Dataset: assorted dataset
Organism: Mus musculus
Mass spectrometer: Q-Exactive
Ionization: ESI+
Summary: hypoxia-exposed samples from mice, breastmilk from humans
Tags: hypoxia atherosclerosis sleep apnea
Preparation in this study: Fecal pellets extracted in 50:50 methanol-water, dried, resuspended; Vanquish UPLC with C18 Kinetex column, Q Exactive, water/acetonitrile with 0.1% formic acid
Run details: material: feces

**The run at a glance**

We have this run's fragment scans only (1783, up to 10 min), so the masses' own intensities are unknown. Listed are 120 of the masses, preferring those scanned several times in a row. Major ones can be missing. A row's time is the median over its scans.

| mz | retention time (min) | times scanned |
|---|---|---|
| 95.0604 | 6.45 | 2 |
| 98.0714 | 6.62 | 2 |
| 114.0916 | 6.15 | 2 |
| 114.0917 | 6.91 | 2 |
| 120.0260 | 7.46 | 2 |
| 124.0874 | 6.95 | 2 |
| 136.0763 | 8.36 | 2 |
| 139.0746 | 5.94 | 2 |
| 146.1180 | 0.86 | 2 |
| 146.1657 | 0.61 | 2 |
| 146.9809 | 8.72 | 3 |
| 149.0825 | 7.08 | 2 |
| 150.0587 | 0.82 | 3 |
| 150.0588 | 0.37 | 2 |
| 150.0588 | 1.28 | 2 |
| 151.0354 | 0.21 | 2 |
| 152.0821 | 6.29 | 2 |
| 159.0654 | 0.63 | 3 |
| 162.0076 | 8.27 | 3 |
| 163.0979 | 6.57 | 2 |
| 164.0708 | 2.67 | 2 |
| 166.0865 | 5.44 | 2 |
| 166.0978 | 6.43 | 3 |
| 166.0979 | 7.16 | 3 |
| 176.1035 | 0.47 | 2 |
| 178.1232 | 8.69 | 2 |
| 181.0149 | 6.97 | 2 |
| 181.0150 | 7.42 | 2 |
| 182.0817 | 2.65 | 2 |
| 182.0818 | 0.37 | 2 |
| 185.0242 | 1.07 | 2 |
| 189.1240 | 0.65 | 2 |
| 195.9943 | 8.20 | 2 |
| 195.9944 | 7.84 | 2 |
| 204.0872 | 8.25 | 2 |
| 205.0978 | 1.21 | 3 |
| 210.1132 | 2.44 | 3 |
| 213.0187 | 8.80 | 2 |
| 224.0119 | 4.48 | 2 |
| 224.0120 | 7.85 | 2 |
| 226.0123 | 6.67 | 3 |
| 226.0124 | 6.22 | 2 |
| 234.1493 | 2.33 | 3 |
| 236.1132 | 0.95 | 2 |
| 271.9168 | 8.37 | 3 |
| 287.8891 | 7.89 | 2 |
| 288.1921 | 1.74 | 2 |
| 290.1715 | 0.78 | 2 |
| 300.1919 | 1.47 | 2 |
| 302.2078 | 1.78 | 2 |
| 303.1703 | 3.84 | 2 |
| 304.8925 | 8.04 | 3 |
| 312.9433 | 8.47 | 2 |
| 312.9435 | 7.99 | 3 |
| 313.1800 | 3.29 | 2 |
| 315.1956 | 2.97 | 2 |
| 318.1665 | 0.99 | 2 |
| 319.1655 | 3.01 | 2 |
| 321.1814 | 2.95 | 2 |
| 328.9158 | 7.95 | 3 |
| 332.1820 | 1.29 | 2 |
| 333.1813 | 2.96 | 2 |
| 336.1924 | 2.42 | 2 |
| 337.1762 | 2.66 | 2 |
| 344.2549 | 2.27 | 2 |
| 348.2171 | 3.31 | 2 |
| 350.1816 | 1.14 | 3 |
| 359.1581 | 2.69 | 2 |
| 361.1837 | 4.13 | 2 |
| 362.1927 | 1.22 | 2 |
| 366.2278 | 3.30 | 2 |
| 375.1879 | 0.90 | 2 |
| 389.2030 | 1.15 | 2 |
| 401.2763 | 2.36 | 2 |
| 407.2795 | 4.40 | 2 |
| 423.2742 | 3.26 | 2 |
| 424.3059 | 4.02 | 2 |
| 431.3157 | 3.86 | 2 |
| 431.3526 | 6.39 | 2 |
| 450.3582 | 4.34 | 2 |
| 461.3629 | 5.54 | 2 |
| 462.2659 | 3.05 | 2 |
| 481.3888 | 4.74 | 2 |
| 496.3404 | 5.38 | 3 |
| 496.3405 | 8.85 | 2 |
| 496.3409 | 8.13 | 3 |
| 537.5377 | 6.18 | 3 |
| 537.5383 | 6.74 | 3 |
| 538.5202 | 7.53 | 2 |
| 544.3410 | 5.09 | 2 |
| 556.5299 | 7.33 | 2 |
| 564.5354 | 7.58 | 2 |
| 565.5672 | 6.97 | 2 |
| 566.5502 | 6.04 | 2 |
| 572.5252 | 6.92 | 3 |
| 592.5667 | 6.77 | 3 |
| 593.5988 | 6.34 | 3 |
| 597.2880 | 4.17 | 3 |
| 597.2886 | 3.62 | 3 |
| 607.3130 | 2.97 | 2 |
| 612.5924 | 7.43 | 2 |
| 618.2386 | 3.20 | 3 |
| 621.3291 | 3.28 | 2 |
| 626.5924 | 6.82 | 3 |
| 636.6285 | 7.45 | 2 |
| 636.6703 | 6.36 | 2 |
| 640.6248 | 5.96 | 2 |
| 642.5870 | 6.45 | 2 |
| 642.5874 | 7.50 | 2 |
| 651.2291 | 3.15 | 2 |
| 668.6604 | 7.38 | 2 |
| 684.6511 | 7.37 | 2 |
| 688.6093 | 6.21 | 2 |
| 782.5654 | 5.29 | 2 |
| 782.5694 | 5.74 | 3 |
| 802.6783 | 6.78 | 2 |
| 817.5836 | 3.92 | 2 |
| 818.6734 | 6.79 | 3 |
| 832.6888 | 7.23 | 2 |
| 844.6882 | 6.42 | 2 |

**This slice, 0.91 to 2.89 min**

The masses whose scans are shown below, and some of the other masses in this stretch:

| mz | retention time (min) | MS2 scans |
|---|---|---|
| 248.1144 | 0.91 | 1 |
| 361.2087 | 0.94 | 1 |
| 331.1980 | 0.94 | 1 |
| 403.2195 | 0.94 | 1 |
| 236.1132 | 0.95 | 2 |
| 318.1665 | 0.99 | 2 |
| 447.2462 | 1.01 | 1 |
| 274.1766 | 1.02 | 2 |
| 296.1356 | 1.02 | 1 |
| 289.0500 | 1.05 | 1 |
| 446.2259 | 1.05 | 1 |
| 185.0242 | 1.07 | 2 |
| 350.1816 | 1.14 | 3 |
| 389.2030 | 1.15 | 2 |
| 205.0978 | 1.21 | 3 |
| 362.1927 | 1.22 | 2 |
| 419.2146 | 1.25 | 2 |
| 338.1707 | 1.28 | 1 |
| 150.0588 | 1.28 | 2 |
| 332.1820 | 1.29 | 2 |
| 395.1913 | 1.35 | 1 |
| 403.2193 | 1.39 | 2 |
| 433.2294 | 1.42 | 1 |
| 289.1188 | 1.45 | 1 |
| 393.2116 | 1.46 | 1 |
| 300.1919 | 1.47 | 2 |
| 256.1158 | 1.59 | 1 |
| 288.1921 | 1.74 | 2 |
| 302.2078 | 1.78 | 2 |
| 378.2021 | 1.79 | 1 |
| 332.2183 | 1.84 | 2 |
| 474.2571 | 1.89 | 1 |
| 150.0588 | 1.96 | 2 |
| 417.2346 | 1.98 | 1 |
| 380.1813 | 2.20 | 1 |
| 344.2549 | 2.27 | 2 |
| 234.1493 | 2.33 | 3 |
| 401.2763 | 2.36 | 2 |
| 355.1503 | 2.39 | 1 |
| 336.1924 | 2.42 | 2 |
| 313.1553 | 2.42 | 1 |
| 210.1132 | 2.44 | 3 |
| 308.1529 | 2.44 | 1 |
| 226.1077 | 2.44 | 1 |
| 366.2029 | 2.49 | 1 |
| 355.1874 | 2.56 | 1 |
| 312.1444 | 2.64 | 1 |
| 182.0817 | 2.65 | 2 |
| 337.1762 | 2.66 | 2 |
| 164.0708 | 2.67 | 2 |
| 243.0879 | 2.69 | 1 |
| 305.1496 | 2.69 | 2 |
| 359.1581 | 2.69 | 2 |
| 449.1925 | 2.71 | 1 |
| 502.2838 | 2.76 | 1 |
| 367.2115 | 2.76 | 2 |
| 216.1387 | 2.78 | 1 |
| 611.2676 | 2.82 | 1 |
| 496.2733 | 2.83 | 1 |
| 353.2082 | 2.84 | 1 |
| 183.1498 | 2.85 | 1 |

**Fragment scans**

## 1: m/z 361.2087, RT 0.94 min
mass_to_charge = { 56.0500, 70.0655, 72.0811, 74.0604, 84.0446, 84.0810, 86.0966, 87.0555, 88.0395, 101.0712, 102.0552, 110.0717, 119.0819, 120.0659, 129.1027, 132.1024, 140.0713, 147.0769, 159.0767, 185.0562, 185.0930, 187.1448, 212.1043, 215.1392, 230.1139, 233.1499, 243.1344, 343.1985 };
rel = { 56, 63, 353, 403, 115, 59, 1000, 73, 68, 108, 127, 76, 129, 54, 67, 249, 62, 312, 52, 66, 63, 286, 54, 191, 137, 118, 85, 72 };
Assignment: C15H29N4O6+; most likely C15H28N4O6 as [M+H]+. No structure assigned. Confidence 0.99.
Peaks:
56.0500 C3H6N+
70.0655 C4H8N+
72.0811 C4H10N+
74.0604 C3H8NO+
84.0446 C4H6NO+
84.0810 C5H10N+
86.0966 C5H12N+
87.0555 C3H7N2O+
88.0395 C3H6NO2+
101.0712 C4H9N2O+
102.0552 C4H8NO2+
110.0717 C5H8N3+
119.0819 C4H11N2O2+
120.0659 C4H10NO3+
129.1027 C6H13N2O+
132.1024 C6H14NO2+
140.0713 C7H10NO2+
147.0769 C5H11N2O3+
159.0767 C6H11N2O3+
185.0562 C7H9N2O4+
185.0930 C8H13N2O3+
187.1448 C9H19N2O2+
212.1043 C9H14N3O3+
215.1392 C10H19N2O3+
230.1139 C9H16N3O4+
233.1499 C10H21N2O4+
243.1344 C11H19N2O4+
343.1985 C15H27N4O5+ (loss of H2O)

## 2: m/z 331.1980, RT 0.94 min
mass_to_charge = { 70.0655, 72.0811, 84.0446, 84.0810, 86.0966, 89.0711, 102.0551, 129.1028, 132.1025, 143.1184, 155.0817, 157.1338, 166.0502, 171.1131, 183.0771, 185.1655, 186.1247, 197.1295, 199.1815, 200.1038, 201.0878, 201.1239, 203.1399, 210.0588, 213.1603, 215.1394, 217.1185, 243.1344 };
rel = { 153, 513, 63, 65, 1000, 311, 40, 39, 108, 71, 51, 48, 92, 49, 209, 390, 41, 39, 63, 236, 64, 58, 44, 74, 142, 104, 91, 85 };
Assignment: C14H27N4O5+; most likely C14H26N4O5 as [M+H]+. No structure assigned. Confidence 0.98.
Chance of each structure for C14H26N4O5 [M+H]+:
Ala-Gln-Ile, CCC(C)C(NC(=O)C(CCC(N)=O)NC(=O)C(C)N)C(=O)O, p=7%
Ala-Gln-Leu, CC(C)CC(NC(=O)C(CCC(N)=O)NC(=O)C(C)N)C(=O)O, p=5%
other, p=88%
Peaks:
70.0655 C4H8N+
72.0811 C4H10N+
84.0446 C4H6NO+
84.0810 C5H10N+
86.0966 C5H12N+
89.0711 C3H9N2O+
132.1025 C6H14NO2+
143.1184 C7H15N2O+
155.0817 C7H11N2O2+
157.1338 C8H17N2O+
166.0502 C8H8NO3+
171.1131 C8H15N2O2+
183.0771 C8H11N2O3+
185.1655 C10H21N2O+
186.1247 C8H16N3O2+
199.1815 C11H23N2O+
200.1038 C8H14N3O3+
201.0878 C8H13N2O4+
201.1239 C9H17N2O3+
203.1399 C9H19N2O3+
213.1603 C11H21N2O2+
215.1394 C10H19N2O3+
217.1185 C9H17N2O4+
243.1344 C11H19N2O4+ (loss of C3H8N2O)

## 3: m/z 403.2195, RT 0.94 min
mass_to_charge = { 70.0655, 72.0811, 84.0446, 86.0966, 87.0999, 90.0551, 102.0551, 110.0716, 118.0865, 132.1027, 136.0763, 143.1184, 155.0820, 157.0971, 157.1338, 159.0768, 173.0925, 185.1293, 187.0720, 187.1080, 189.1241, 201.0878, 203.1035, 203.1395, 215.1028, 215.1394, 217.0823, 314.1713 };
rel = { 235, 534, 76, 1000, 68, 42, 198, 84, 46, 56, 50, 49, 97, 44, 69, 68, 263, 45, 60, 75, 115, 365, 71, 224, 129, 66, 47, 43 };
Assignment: C17H31N4O7+; most likely C17H30N4O7 as [M+H]+. No structure assigned. Confidence 0.96.
Peaks:
70.0655 C4H8N+
72.0811 C4H10N+
84.0446 C4H6NO+
86.0966 C5H12N+
90.0551 C3H8NO2+
102.0551 C4H8NO2+
110.0716 C5H8N3+
118.0865 C5H12NO2+
132.1027 C6H14NO2+
136.0763 C8H10NO+
143.1184 C7H15N2O+
155.0820 C7H11N2O2+
157.0971 C7H13N2O2+
157.1338 C8H17N2O+
159.0768 C6H11N2O3+
173.0925 C7H13N2O3+
185.1293 C9H17N2O2+
187.0720 C7H11N2O4+
187.1080 C8H15N2O3+
189.1241 C8H17N2O3+
201.0878 C8H13N2O4+
203.1035 C8H15N2O4+
203.1395 C9H19N2O3+
215.1028 C9H15N2O4+
215.1394 C10H19N2O3+
217.0823 C8H13N2O5+
314.1713 C14H24N3O5+ (loss of C3H7NO2)

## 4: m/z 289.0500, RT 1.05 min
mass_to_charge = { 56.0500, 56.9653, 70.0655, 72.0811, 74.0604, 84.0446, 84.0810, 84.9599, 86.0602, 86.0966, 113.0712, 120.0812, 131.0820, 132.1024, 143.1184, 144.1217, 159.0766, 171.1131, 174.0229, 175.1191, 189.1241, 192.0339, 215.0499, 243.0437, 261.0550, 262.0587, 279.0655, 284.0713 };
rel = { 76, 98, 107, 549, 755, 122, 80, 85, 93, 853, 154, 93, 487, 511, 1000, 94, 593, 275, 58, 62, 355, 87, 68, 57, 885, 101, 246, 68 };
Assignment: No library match. Formula candidates: C12H15Cl2N2O2+, score 0.22. Precursor loses CO to 261.0550. Low-mass fragments fit 159.0766 C6H11N2O3+, 131.0820 C5H11N2O2+, 120.0812 C8H10N+, 113.0712 C5H9N2O+, 86.0966 C5H12N+, 86.0602 C4H8NO+, 84.0810 C5H10N+, 84.0446 C4H6NO+, 74.0604 C3H8NO+, 72.0811 C4H10N+, 70.0655 C4H8N+, 56.0500 C3H6N+.

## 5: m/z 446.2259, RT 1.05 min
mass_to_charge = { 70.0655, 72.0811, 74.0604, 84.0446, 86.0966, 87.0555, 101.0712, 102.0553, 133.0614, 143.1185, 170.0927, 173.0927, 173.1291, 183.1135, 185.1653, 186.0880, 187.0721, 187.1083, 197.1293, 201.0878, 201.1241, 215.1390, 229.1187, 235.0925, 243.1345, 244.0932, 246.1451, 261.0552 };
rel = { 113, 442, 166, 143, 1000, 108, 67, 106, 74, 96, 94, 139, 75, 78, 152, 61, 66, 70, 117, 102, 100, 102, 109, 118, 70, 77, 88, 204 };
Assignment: Ion formula probably C18H32N5O8+. This ion alone may not settle the call. Confidence 0.65.
Peaks:
70.0655 C4H8N+
72.0811 C4H10N+
74.0604 C3H8NO+
84.0446 C4H6NO+
86.0966 C5H12N+
87.0555 C3H7N2O+
101.0712 C4H9N2O+
102.0553 C4H8NO2+
133.0614 C4H9N2O3+
143.1185 C7H15N2O+
170.0927 C7H12N3O2+
173.0927 C7H13N2O3+
173.1291 C8H17N2O2+
183.1135 C9H15N2O2+
185.1653 C10H21N2O+
186.0880 C7H12N3O3+
187.0721 C7H11N2O4+
187.1083 C8H15N2O3+
197.1293 C10H17N2O2+
201.0878 C8H13N2O4+
201.1241 C9H17N2O3+
215.1390 C10H19N2O3+
229.1187 C10H17N2O4+
235.0925 C8H15N2O6+
243.1345 C11H19N2O4+
244.0932 C9H14N3O5+
246.1451 C10H20N3O4+

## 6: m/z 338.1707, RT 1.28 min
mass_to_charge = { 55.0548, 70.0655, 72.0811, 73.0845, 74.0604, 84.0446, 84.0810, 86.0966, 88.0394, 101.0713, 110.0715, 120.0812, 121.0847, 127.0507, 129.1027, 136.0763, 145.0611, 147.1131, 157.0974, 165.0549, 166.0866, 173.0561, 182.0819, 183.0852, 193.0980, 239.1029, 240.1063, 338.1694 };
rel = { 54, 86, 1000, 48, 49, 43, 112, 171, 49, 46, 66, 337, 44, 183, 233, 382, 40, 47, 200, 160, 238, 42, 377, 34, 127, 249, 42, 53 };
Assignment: [M+H]+ of C16H23N3O5; a weak lead is Val-Gly-Tyr, CC(C)C(N)C(=O)NCC(=O)NC(Cc1ccc(O)cc1)C(=O)O or something close to it. Confidence 0.52.
Chance of each structure for C16H23N3O5 [M+H]+:
Val-Gly-Tyr, CC(C)C(N)C(=O)NCC(=O)NC(Cc1ccc(O)cc1)C(=O)O, p=34%
Gly-Val-Tyr, CC(C)C(NC(=O)CN)C(=O)NC(Cc1ccc(O)cc1)C(=O)O, p=8%
other, p=58%
Peaks:
55.0548 C4H7+
70.0655 C4H8N+
72.0811 C4H10N+
74.0604 C3H8NO+
84.0446 C4H6NO+
84.0810 C5H10N+
86.0966 C5H12N+
88.0394 C3H6NO2+
101.0713 C4H9N2O+
110.0715 C5H8N3+
120.0812 C8H10N+
127.0507 C5H7N2O2+
129.1027 C6H13N2O+
136.0763 C8H10NO+
147.1131 C6H15N2O2+
157.0974 C7H13N2O2+
165.0549 C9H9O3+
166.0866 C9H12NO2+
173.0561 C6H9N2O4+
182.0819 C9H12NO3+
193.0980 C10H13N2O2+
239.1029 C11H15N2O4+ (loss of C5H9NO)
338.1694 C16H24N3O5+ (precursor)

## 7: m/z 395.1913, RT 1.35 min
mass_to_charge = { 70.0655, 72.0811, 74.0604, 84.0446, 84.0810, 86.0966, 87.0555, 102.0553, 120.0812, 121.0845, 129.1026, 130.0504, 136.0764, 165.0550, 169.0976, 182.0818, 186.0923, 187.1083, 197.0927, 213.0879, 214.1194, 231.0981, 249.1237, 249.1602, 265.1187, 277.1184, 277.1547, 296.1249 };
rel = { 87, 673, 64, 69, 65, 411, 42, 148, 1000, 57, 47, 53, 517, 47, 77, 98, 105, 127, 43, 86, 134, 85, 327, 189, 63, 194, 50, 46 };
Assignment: [M+H]+ of C18H26N4O6; a weak lead is Val-Asn-Tyr, CC(C)C(N)C(=O)NC(CC(N)=O)C(=O)NC(Cc1ccc(O)cc1)C(=O)O or something close to it. Confidence 0.50.
Chance of each structure for C18H26N4O6 [M+H]+:
Val-Asn-Tyr, CC(C)C(N)C(=O)NC(CC(N)=O)C(=O)NC(Cc1ccc(O)cc1)C(=O)O, p=32%
other, p=68%
Peaks:
70.0655 C4H8N+
72.0811 C4H10N+
74.0604 C3H8NO+
84.0446 C4H6NO+
84.0810 C5H10N+
86.0966 C5H12N+
87.0555 C3H7N2O+
102.0553 C4H8NO2+
120.0812 C8H10N+
129.1026 C6H13N2O+
130.0504 C5H8NO3+
136.0764 C8H10NO+
165.0550 C9H9O3+
169.0976 C8H13N2O2+
182.0818 C9H12NO3+
186.0923 C12H12NO+
187.1083 C8H15N2O3+
197.0927 C9H13N2O3+
213.0879 C9H13N2O4+
214.1194 C9H16N3O3+
231.0981 C9H15N2O5+
249.1237 C13H17N2O3+
249.1602 C14H21N2O2+
265.1187 C13H17N2O4+
277.1184 C14H17N2O4+
277.1547 C15H21N2O3+
296.1249 C13H18N3O5+ (loss of C5H9NO)

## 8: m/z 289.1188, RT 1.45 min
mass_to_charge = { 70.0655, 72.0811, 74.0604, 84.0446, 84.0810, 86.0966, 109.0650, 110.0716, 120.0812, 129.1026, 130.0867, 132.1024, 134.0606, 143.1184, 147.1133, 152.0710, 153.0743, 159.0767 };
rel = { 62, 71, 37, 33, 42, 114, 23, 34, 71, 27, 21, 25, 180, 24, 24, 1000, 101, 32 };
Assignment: Ion formula probably C15H17N2O4+. This spectrum alone may not be enough to confirm it. Confidence 0.68.
Peaks:
70.0655 C4H8N+
72.0811 C4H10N+
84.0810 C5H10N+
86.0966 C5H12N+
120.0812 C8H10N+
134.0606 C8H8NO+
152.0710 C8H10NO2+

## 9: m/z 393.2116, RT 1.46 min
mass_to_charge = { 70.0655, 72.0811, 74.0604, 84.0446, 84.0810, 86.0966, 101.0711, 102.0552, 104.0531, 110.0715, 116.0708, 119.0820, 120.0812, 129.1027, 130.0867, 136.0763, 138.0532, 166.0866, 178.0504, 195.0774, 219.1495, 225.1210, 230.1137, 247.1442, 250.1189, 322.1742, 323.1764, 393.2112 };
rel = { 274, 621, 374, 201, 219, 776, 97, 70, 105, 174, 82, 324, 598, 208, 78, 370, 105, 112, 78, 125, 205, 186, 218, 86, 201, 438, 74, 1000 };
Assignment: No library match. Formula: undetermined. Low-mass fragments fit 136.0763 C8H10NO+, 130.0867 C6H12NO2+, 129.1027 C6H13N2O+, 120.0812 C8H10N+, 119.0820 C4H11N2O2+, 116.0708 C5H10NO2+, 110.0715 C5H8N3+, 102.0552 C4H8NO2+, 101.0711 C4H9N2O+, 86.0966 C5H12N+, 84.0810 C5H10N+, 84.0446 C4H6NO+, 74.0604 C3H8NO+, 72.0811 C4H10N+, 70.0655 C4H8N+.

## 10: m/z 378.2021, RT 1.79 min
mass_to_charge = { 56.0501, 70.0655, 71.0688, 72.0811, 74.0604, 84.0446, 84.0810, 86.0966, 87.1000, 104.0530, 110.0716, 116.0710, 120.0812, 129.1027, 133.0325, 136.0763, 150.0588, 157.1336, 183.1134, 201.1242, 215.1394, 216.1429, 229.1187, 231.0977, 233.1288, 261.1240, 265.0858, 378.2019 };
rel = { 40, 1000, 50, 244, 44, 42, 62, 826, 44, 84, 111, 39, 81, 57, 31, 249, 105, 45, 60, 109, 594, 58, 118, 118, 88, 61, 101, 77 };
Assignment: [M+H]+ of C19H27N3O5; a weak lead is Tyr-Pro-Val, CC(C)C(NC(=O)C1CCCN1C(=O)C(N)Cc1ccc(O)cc1)C(=O)O or something close to it. Confidence 0.63.
Peaks:
70.0655 C4H8N+
72.0811 C4H10N+
74.0604 C3H8NO+
84.0446 C4H6NO+
84.0810 C5H10N+
86.0966 C5H12N+
110.0716 C5H8N3+
120.0812 C8H10N+
129.1027 C6H13N2O+
136.0763 C8H10NO+
157.1336 C8H17N2O+
183.1134 C9H15N2O2+
201.1242 C9H17N2O3+
215.1394 C10H19N2O3+
229.1187 C10H17N2O4+
231.0977 C9H15N2O5+
233.1288 C13H17N2O2+
261.1240 C14H17N2O3+
378.2019 C19H28N3O5+ (precursor)

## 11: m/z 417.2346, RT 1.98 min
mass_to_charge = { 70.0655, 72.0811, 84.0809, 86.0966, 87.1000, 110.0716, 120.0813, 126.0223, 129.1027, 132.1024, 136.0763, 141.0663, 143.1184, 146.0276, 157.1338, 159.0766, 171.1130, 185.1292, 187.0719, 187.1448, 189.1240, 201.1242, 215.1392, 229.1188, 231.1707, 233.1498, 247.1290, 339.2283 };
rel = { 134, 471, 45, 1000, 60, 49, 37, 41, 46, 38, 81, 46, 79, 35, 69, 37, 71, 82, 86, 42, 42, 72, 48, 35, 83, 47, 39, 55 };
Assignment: C18H33N4O7+; most likely C18H32N4O7 as [M+H]+. No structure assigned. This scan alone may not settle the call. Confidence 0.93.
Peaks:
70.0655 C4H8N+
72.0811 C4H10N+
84.0809 C5H10N+
86.0966 C5H12N+
110.0716 C5H8N3+
129.1027 C6H13N2O+
136.0763 C8H10NO+
141.0663 C6H9N2O2+
143.1184 C7H15N2O+
157.1338 C8H17N2O+
171.1130 C8H15N2O2+
185.1292 C9H17N2O2+
187.0719 C7H11N2O4+
187.1448 C9H19N2O2+
189.1240 C8H17N2O3+
201.1242 C9H17N2O3+
215.1392 C10H19N2O3+
231.1707 C11H23N2O3+
233.1498 C10H21N2O4+

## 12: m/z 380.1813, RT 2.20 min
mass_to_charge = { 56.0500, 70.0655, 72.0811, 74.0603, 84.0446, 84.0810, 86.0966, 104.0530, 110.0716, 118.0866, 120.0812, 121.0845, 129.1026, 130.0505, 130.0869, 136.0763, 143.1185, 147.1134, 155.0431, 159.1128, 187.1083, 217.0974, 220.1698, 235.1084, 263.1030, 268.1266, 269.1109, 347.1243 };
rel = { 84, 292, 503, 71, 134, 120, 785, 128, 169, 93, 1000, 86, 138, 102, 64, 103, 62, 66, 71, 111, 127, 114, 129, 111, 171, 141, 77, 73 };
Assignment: [M+H]+ of C18H25N3O6; a weak lead is Phe-Asp-Val, CC(C)C(NC(=O)C(CC(=O)O)NC(=O)C(N)Cc1ccccc1)C(=O)O or something close to it. Confidence 0.64. Class: Carboxylic acids and derivatives.
Peaks:
56.0500 C3H6N+
70.0655 C4H8N+
72.0811 C4H10N+
74.0603 C3H8NO+
84.0446 C4H6NO+
84.0810 C5H10N+
86.0966 C5H12N+
110.0716 C5H8N3+
118.0866 C5H12NO2+
120.0812 C8H10N+
129.1026 C6H13N2O+
130.0505 C5H8NO3+
130.0869 C6H12NO2+
136.0763 C8H10NO+
143.1185 C7H15N2O+
147.1134 C6H15N2O2+
159.1128 C7H15N2O2+
187.1083 C8H15N2O3+
217.0974 C12H13N2O2+
220.1698 C14H22NO+
235.1084 C12H15N2O3+
263.1030 C13H15N2O4+

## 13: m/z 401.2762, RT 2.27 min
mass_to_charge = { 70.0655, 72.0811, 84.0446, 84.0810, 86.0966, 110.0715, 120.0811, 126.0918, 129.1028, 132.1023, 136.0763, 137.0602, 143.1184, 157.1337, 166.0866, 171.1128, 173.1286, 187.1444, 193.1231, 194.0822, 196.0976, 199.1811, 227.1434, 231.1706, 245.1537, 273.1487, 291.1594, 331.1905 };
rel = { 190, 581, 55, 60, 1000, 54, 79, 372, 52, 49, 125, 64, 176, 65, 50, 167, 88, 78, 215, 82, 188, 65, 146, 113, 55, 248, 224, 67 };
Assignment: C19H37N4O5+; most likely C19H36N4O5 as [M+H]+. No structure assigned. This scan alone may not settle the call. Confidence 0.87.
Peaks:
70.0655 C4H8N+
72.0811 C4H10N+
84.0446 C4H6NO+
84.0810 C5H10N+
86.0966 C5H12N+
110.0715 C5H8N3+
120.0811 C8H10N+
126.0918 C7H12NO+
129.1028 C6H13N2O+
132.1023 C6H14NO2+
136.0763 C8H10NO+
137.0602 C8H9O2+
143.1184 C7H15N2O+
157.1337 C8H17N2O+
166.0866 C9H12NO2+
171.1128 C8H15N2O2+
173.1286 C8H17N2O2+
187.1444 C9H19N2O2+
193.1231 C12H17O2+
194.0822 C10H12NO3+
196.0976 C10H14NO3+
199.1811 C11H23N2O+
227.1434 C16H19O+
231.1706 C11H23N2O3+
245.1537 C16H21O2+

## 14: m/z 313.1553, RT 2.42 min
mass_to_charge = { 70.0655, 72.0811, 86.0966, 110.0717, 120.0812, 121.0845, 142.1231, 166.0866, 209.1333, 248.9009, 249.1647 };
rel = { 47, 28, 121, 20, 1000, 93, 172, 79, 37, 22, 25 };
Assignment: Likely Phe-Phe, NC(Cc1ccccc1)C(=O)NC(Cc1ccccc1)C(=O)O or a close isomer (C18H20N2O3, [M+H]+). Confidence 0.88. Class: Carboxylic acids and derivatives.
Peaks:
70.0655 C4H8N+
86.0966 C5H12N+
120.0812 C8H10N+
142.1231 C8H16NO+
166.0866 C9H12NO2+

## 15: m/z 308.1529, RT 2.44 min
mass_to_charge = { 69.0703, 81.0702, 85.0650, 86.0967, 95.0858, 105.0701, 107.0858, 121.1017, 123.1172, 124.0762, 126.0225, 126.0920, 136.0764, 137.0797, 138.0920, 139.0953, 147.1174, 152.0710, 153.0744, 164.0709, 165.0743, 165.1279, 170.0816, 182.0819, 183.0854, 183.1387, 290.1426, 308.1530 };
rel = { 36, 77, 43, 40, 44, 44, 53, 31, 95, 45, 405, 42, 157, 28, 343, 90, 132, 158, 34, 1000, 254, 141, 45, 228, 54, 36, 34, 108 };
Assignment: C13H26NO5S+; most likely C13H25NO5S as [M+H]+. No structure assigned. Confidence 0.83.
Peaks:
81.0702 C6H9+
85.0650 C5H9O+
86.0967 C5H12N+
95.0858 C7H11+
105.0701 C8H9+
107.0858 C8H11+
123.1172 C9H15+
124.0762 C7H10NO+
126.0225 C2H8NO3S+
126.0920 C7H12NO+
136.0764 C8H10NO+
138.0920 C8H12NO+
147.1174 C11H15+
152.0710 C8H10NO2+
164.0709 C9H10NO2+
165.1279 C11H17O+
170.0816 C8H12NO3+
308.1530 C13H26NO5S+ (precursor)

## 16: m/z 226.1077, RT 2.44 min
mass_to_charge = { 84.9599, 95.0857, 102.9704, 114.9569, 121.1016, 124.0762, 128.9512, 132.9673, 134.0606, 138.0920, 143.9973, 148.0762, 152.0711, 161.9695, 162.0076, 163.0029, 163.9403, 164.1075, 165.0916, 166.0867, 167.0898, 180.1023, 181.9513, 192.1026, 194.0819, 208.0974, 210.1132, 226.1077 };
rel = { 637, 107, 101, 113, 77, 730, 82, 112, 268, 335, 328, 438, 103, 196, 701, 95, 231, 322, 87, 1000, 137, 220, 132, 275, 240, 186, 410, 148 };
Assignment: C11H16NO4+; most likely C11H15NO4 as [M+H]+. No structure assigned. Confidence 0.76.
Peaks:
95.0857 C7H11+
121.1016 C9H13+
124.0762 C7H10NO+
134.0606 C8H8NO+ (loss of C3H8O3)
138.0920 C8H12NO+ (loss of C3H4O3)
148.0762 C9H10NO+ (loss of C2H6O3)
152.0711 C8H10NO2+ (loss of C3H6O2)
164.1075 C10H14NO+ (loss of CH2O3)
165.0916 C10H13O2+ (loss of CH3NO2)
166.0867 C9H12NO2+ (loss of C2H4O2)
180.1023 C10H14NO2+ (loss of CH2O2)
194.0819 C10H12NO3+ (loss of CH4O)
208.0974 C11H14NO3+ (loss of H2O)
226.1077 C11H16NO4+ (precursor)

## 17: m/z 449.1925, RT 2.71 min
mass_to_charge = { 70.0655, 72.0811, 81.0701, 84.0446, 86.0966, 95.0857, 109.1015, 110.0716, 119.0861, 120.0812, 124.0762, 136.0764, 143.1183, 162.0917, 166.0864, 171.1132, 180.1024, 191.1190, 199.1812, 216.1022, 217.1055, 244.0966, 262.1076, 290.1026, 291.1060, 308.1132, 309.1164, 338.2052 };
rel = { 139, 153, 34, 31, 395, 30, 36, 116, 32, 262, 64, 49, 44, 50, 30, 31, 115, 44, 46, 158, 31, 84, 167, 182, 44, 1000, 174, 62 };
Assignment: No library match. Formula: undetermined. Low-mass fragments fit 124.0762 C7H10NO+, 120.0812 C8H10N+, 110.0716 C5H8N3+, 86.0966 C5H12N+, 72.0811 C4H10N+, 70.0655 C4H8N+.

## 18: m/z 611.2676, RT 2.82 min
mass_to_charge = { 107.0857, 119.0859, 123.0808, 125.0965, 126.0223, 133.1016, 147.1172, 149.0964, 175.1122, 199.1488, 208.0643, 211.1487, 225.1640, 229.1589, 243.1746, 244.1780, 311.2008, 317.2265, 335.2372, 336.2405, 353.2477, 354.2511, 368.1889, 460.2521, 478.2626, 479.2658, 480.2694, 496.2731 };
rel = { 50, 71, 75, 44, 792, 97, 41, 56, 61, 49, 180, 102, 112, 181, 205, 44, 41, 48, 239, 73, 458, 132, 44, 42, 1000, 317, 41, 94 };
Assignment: C26H47N2O10S2+; most likely C26H43NO10S2 as [M+NH4]+. No structure assigned. Confidence 0.96. Class: Steroids and steroid derivatives.
Chance of each structure for C26H43NO10S2 [M+NH4]+:
Taurocholenate sulfate, CC(C=CC(=O)NCCS(=O)(=O)O)C1CCC2C3C(O)CC4CC(OS(=O)(=O)O)CCC4(C)C3CC(O)C12C, p=10%
CC(CCC(=O)NCCS(=O)(=O)O)C1CCC2C3C(OS(=O)(=O)O)CC4CC(=O)CCC4(C)C3CC(O)C12C (in silico), p=7%
CC(CCC(=O)NCCS(=O)(=O)O)C1CCC2C3C(O)CC4CC(=O)CCC4(C)C3CC(OS(=O)(=O)O)C12C (in silico), p=4%
other, p=79%
Peaks:
107.0857 C8H11+
119.0859 C9H11+
123.0808 C8H11O+
125.0965 C8H13O+
126.0223 C2H8NO3S+
133.1016 C10H13+
147.1172 C11H15+
149.0964 C10H13O+
175.1122 C12H15O+
199.1488 C15H19+
208.0643 C7H14NO4S+
211.1487 C16H19+
225.1640 C17H21+
229.1589 C16H21O+
243.1746 C17H23O+
368.1889 C19H30NO4S+

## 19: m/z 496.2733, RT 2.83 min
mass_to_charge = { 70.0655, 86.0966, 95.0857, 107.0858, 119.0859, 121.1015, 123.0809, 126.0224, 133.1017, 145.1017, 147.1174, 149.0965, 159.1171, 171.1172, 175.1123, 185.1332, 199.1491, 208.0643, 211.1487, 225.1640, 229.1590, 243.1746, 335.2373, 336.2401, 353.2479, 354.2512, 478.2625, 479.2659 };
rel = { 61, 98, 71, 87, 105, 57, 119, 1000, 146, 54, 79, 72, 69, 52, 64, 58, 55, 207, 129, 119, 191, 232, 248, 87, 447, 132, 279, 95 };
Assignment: C26H42NO6S+; most likely C26H41NO6S as [M+H]+. No structure assigned. Confidence 0.80. Class: Steroids and steroid derivatives.
Chance of each structure for C26H41NO6S [M+H]+:
CC(CCC(=O)NCCS(=O)(=O)O)C1CCC2C3CCC4CC(=O)CCC4(C)C3=CC(O)C12C (in silico), p=12%
CC(CCC(=O)NCCS(=O)(=O)O)C1CCC2C3CC(O)C4=CC(=O)CCC4(C)C3CCC12C (in silico), p=4%
other, p=84%
Peaks:
70.0655 C4H8N+
86.0966 C5H12N+
95.0857 C7H11+
107.0858 C8H11+
119.0859 C9H11+
121.1015 C9H13+
123.0809 C8H11O+
126.0224 C2H8NO3S+
133.1017 C10H13+
145.1017 C11H13+
147.1174 C11H15+
149.0965 C10H13O+
159.1171 C12H15+
171.1172 C13H15+
175.1123 C12H15O+
185.1332 C14H17+
199.1491 C15H19+
208.0643 C7H14NO4S+
211.1487 C16H19+
225.1640 C17H21+
229.1590 C16H21O+
243.1746 C17H23O+
335.2373 C24H31O+
353.2479 C24H33O2+
478.2625 C26H40NO5S+ (loss of H2O)

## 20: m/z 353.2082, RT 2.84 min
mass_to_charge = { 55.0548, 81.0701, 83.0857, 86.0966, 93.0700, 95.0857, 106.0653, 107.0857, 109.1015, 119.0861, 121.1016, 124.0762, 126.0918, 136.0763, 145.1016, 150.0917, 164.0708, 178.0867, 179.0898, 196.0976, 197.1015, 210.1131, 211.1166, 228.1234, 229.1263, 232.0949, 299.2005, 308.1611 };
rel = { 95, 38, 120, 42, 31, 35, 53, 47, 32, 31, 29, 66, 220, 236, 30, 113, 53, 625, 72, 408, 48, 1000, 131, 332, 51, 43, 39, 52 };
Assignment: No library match. Formula candidates: C18H29N2O5+, score 0.25. Low-mass fragments fit 150.0917 C9H12NO+, 136.0763 C8H10NO+, 126.0918 C7H12NO+, 124.0762 C7H10NO+, 106.0653 C7H8N+, 83.0857 C6H11+, 55.0548 C4H7+.

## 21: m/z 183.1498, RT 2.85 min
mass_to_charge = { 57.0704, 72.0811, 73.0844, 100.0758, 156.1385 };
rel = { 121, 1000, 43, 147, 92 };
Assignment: Ion formula C10H19N2O+; adduct and structure open. Confidence 1.00.
Peaks:
57.0704 C4H9+
72.0811 C4H10N+
100.0758 C5H10NO+ (loss of C5H9N)
156.1385 C9H18NO+ (loss of HCN)

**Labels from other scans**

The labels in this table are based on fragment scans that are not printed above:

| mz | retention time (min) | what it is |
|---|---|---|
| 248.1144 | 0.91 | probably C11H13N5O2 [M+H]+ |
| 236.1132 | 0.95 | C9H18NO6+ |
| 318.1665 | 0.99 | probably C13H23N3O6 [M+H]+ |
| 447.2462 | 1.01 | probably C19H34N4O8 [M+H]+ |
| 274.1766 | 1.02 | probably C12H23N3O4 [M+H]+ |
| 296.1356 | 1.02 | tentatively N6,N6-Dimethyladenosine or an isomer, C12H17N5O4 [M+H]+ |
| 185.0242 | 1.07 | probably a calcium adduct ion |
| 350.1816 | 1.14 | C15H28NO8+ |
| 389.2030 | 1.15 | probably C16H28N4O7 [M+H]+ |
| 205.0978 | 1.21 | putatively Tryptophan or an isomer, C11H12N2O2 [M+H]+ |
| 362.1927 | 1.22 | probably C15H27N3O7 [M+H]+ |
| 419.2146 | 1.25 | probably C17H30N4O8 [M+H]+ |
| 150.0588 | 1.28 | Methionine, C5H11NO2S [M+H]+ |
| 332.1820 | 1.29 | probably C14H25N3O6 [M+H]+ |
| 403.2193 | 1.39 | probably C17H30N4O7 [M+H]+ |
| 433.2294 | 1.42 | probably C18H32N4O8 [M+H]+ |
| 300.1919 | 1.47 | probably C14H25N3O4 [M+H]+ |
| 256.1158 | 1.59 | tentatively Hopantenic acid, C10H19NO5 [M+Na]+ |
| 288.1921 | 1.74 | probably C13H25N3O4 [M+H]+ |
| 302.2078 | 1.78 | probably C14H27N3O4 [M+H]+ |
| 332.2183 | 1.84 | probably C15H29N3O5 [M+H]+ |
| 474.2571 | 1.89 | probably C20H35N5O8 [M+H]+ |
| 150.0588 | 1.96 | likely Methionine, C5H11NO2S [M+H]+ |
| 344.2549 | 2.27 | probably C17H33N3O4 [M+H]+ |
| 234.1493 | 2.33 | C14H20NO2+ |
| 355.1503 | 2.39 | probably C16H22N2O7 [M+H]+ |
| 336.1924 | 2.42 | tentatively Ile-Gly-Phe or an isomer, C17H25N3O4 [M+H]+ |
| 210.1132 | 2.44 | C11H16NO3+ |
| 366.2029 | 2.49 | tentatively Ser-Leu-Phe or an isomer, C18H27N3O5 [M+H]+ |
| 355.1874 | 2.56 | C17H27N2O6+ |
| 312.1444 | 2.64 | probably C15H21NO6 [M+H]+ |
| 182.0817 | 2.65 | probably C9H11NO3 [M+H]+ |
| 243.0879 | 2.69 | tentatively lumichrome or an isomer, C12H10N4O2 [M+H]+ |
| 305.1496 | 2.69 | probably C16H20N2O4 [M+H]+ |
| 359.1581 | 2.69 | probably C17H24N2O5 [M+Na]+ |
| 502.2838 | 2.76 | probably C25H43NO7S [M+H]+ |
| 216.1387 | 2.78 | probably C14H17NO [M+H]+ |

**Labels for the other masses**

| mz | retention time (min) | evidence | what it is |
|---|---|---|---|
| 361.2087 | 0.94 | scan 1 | probably C15H28N4O6 [M+H]+ |
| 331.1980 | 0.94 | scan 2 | probably C14H26N4O5 [M+H]+ |
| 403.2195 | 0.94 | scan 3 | probably C17H30N4O7 [M+H]+ |
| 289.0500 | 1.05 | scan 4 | unassigned |
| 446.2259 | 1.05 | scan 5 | tentatively C18H32N5O8+ |
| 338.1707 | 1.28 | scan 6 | tentatively Val-Gly-Tyr or an isomer, C16H23N3O5 [M+H]+ |
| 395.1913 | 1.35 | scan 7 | tentatively Val-Asn-Tyr or an isomer, C18H26N4O6 [M+H]+ |
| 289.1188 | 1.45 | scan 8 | tentatively C15H17N2O4+ |
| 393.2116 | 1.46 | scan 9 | unassigned |
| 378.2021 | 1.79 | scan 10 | tentatively Tyr-Pro-Val or an isomer, C19H27N3O5 [M+H]+ |
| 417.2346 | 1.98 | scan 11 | probably C18H32N4O7 [M+H]+ |
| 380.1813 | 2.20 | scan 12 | tentatively Phe-Asp-Val or an isomer, C18H25N3O6 [M+H]+ |
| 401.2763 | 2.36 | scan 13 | probably C19H36N4O5 [M+H]+ |
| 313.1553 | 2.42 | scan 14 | likely Phe-Phe or an isomer, C18H20N2O3 [M+H]+ |
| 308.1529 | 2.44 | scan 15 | probably C13H25NO5S [M+H]+ |
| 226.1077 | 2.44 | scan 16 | probably C11H15NO4 [M+H]+ |
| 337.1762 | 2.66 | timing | probably [M+H]+ of the molecule that gives 359.1581 (C17H24N2O5) |
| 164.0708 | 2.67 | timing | probably [M+H-H2O]+ of the molecule that gives 182.0817 (C9H11NO3) |
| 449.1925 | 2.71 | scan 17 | unassigned |
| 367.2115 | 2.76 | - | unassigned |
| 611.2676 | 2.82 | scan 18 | probably C26H43NO10S2 [M+NH4]+ |
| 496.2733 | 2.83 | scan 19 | probably C26H41NO6S [M+H]+ |
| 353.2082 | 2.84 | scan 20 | unassigned |
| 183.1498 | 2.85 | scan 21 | C10H19N2O+ |

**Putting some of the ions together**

- At 2.65 min, 2 masses probably come from one molecule, C9H11NO3: 182.0817 [M+H]+ and 164.0708 [M+H-H2O]+.
- At 2.69 min, 2 masses probably come from one molecule, C17H24N2O5: 359.1581 [M+Na]+ and 337.1762 [M+H]+.